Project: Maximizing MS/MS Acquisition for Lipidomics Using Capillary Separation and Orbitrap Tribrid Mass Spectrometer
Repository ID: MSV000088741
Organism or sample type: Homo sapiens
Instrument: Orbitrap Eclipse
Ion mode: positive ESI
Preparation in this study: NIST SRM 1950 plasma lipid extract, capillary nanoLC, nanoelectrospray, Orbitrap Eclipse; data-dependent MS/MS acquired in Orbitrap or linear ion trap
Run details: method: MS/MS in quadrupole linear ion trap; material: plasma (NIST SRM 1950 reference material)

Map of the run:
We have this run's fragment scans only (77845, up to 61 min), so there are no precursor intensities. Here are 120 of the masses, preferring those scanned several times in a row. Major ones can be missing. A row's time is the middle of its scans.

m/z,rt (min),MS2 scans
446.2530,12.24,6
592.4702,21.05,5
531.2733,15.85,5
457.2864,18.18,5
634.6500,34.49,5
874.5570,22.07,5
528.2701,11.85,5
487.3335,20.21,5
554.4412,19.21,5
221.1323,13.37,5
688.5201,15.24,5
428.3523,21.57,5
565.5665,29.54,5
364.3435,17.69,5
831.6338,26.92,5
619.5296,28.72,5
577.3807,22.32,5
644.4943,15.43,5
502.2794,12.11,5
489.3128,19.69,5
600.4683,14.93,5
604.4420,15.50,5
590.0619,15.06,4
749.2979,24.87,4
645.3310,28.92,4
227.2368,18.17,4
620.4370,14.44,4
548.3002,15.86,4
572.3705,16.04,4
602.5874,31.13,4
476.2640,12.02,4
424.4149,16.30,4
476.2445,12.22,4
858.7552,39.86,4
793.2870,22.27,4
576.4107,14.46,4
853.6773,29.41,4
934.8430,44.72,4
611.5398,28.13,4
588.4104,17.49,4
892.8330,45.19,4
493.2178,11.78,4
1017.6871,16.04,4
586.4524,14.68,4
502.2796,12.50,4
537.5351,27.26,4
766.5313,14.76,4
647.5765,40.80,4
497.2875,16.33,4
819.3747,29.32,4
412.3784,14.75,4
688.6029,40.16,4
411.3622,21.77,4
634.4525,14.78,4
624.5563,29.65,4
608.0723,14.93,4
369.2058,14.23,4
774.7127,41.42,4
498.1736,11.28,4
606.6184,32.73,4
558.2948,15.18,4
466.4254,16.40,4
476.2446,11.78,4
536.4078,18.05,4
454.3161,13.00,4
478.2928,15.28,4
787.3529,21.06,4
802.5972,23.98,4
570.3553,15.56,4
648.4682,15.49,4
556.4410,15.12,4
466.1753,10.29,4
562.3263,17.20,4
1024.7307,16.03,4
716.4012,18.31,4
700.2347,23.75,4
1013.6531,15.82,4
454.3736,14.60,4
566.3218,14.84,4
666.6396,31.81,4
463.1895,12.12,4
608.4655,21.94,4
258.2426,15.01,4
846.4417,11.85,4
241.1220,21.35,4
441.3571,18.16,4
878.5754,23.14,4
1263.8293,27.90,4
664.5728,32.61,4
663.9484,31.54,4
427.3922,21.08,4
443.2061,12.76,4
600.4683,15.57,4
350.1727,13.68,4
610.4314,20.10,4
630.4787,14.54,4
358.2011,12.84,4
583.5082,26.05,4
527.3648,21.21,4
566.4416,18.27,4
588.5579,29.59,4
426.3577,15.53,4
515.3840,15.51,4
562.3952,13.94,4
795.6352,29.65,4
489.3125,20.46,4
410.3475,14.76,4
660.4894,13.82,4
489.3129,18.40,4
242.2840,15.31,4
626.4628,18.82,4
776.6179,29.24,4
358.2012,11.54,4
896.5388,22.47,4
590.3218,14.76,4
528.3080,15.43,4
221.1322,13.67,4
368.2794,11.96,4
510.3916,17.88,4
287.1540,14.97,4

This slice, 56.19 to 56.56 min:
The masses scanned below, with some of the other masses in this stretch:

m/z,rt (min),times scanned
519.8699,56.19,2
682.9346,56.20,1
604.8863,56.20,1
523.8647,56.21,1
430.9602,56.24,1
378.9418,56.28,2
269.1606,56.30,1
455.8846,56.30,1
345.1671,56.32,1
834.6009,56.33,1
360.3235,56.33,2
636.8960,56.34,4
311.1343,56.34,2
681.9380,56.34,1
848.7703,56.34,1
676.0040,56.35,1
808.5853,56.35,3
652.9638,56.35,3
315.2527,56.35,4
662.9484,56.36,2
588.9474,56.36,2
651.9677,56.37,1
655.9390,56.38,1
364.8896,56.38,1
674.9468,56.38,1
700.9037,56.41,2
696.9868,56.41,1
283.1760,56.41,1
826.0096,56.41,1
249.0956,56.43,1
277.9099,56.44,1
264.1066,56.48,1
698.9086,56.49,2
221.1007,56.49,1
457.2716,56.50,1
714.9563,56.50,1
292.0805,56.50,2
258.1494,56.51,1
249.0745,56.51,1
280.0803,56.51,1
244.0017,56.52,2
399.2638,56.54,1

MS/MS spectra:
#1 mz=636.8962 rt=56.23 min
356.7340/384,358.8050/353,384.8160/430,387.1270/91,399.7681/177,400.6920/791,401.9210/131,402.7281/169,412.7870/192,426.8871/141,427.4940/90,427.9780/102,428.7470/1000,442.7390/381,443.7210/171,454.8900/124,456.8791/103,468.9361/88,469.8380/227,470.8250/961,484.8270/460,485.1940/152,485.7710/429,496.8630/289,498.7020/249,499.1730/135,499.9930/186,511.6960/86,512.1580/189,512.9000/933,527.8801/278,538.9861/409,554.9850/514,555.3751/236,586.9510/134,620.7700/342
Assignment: Likely inorganic or metal-containing ion. Confidence 0.65.

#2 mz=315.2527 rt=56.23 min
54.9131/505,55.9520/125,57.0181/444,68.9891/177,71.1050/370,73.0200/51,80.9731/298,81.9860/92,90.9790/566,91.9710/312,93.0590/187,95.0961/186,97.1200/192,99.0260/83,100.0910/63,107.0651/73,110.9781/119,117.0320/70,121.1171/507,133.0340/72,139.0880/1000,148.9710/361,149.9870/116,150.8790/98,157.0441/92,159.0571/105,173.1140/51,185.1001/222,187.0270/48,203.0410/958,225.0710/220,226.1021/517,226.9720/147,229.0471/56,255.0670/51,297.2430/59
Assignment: Composition C18H35O4+; not identified further. This scan alone may not settle the call. Much of the strong signal is not assigned to this ion.

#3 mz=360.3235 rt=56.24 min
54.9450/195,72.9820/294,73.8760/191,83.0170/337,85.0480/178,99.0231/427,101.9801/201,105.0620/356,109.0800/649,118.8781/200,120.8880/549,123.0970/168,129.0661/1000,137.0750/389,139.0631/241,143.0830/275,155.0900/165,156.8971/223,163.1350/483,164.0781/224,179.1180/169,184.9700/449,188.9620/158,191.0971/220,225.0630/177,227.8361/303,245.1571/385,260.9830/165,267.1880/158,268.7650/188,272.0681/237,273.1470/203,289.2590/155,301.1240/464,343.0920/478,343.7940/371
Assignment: Formula: undetermined. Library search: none.

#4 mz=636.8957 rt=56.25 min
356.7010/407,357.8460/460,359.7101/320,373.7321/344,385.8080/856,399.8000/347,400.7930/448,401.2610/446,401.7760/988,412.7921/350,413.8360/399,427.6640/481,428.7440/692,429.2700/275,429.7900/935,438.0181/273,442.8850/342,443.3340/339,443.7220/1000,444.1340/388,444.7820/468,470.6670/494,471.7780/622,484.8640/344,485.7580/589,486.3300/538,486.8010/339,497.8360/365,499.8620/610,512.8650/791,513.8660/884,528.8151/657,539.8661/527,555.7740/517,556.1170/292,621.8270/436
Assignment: Likely inorganic or metal-containing ion. Confidence 0.65.

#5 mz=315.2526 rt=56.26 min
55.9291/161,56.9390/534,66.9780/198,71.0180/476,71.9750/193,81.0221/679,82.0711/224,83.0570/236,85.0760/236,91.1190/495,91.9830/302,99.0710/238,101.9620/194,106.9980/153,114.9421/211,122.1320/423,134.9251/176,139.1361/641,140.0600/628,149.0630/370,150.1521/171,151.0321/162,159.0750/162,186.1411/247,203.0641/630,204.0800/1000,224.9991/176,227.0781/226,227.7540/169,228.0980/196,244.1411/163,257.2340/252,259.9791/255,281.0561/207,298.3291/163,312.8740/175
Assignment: Best ion formula, uncertain: C18H35O4+. This scan alone may not settle the call. Much of the strong signal is not assigned to this ion.

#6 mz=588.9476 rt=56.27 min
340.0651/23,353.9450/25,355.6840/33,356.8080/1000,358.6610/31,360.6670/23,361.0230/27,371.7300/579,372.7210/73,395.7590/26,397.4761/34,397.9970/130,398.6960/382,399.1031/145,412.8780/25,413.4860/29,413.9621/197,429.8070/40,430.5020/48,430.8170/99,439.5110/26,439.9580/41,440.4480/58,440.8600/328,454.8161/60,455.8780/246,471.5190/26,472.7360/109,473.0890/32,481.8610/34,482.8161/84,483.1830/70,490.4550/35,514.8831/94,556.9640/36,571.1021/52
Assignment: Likely inorganic or metal-containing ion. Confidence 0.65.

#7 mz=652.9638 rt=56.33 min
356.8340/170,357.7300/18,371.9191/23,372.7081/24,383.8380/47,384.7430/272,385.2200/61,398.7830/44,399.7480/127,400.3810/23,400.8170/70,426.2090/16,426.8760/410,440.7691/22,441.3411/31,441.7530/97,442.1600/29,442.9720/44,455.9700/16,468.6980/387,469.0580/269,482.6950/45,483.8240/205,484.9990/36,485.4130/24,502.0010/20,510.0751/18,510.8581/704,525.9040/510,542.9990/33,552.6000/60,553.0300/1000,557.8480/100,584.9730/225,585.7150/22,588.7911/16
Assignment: Likely inorganic or metal-containing ion. Confidence 0.65.

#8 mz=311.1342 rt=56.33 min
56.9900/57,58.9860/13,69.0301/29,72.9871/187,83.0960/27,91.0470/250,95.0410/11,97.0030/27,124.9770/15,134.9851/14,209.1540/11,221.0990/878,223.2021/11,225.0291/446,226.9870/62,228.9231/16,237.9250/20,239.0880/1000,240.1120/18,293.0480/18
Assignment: Likely siloxane background ion. This scan alone may not settle the call. Confidence 0.93.

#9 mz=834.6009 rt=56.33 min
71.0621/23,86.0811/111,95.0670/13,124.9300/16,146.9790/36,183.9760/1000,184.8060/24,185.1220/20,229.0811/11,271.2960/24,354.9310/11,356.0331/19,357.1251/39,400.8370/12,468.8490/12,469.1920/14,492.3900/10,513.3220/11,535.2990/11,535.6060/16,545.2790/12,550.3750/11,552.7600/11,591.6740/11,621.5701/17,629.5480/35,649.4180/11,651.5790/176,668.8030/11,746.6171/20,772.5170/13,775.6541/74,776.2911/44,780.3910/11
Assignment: [M+H]+ of PC 40:6, C48H84NO8P. This scan alone may not settle the call. Confidence 0.90.

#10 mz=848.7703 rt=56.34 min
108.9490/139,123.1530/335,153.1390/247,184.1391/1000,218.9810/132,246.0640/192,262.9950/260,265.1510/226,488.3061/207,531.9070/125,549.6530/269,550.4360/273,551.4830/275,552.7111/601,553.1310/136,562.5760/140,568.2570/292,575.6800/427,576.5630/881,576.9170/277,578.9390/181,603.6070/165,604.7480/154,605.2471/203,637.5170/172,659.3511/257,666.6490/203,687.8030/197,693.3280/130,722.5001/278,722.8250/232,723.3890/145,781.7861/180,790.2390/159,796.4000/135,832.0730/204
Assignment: Best ion formula, uncertain: C53H102NO6+. Much of the strong signal is not assigned to this ion.

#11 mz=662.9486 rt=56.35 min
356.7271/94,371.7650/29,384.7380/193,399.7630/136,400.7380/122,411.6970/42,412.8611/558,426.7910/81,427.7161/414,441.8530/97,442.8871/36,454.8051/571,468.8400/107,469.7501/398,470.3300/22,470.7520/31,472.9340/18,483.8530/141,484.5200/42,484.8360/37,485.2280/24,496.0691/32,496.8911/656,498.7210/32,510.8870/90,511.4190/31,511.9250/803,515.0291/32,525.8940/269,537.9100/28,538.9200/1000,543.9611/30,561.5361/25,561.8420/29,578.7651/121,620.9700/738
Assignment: Likely inorganic or metal-containing ion. Confidence 0.65.

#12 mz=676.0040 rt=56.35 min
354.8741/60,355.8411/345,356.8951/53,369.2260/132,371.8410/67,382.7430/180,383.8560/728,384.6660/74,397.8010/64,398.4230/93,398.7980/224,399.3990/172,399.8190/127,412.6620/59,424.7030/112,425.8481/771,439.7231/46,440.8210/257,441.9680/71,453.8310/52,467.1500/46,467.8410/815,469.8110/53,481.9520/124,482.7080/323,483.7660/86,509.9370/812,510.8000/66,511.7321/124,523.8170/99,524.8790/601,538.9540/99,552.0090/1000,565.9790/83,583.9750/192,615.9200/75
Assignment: Likely inorganic or metal-containing ion. Confidence 0.65.

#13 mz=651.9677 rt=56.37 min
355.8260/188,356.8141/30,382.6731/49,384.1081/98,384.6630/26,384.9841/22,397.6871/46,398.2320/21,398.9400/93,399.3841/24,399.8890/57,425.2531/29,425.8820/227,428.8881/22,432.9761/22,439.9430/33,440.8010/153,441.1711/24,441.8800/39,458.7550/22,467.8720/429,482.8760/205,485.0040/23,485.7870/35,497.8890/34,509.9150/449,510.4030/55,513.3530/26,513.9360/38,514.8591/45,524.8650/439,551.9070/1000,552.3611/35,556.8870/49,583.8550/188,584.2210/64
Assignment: Likely inorganic or metal-containing ion. Confidence 0.65.

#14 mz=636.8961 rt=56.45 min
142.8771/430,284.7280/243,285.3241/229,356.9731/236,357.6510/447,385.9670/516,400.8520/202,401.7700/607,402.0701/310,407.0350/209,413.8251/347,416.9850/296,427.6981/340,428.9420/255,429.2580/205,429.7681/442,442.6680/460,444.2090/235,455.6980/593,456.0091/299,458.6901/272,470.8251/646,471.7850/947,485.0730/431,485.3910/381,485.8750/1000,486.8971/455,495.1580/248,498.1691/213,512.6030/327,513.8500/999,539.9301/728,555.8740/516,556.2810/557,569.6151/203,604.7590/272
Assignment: Likely inorganic or metal-containing ion. Confidence 0.65.

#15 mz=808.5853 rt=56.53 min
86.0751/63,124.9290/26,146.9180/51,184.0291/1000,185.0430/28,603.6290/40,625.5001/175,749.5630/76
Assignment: Best ion formula, uncertain: C46H83NO8P+.

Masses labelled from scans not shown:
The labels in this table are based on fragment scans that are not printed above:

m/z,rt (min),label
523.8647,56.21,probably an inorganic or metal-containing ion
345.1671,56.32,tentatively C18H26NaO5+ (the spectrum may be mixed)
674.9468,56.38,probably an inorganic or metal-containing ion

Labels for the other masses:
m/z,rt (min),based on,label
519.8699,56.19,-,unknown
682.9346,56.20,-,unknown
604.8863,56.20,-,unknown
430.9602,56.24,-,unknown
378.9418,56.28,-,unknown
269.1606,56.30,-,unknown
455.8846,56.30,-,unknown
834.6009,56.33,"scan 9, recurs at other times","likely PC 40:6, C48H84NO8P [M+H]+ (perhaps background, or a peak's tail)"
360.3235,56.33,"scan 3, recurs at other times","unknown (perhaps background, or a peak's tail)"
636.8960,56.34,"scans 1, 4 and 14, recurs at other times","probably an inorganic or metal-containing ion (perhaps background, or a peak's tail)"
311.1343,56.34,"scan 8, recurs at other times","probably a siloxane background ion (perhaps background, or a peak's tail)"
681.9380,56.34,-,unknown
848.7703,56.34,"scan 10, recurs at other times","tentatively C53H102NO6+ (the spectrum may be mixed) (perhaps background, or a peak's tail)"
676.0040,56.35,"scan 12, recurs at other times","probably an inorganic or metal-containing ion (perhaps background, or a peak's tail)"
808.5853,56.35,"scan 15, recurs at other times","tentatively C46H83NO8P+ (perhaps background, or a peak's tail)"
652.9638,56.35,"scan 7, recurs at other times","probably an inorganic or metal-containing ion (perhaps background, or a peak's tail)"
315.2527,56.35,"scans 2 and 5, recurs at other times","probably C18H35O4+ (the spectrum may be mixed) (perhaps background, or a peak's tail)"
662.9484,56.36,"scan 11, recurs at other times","probably an inorganic or metal-containing ion (perhaps background, or a peak's tail)"
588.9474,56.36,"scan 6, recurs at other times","probably an inorganic or metal-containing ion (perhaps background, or a peak's tail)"
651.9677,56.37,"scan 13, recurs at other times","probably an inorganic or metal-containing ion (perhaps background, or a peak's tail)"
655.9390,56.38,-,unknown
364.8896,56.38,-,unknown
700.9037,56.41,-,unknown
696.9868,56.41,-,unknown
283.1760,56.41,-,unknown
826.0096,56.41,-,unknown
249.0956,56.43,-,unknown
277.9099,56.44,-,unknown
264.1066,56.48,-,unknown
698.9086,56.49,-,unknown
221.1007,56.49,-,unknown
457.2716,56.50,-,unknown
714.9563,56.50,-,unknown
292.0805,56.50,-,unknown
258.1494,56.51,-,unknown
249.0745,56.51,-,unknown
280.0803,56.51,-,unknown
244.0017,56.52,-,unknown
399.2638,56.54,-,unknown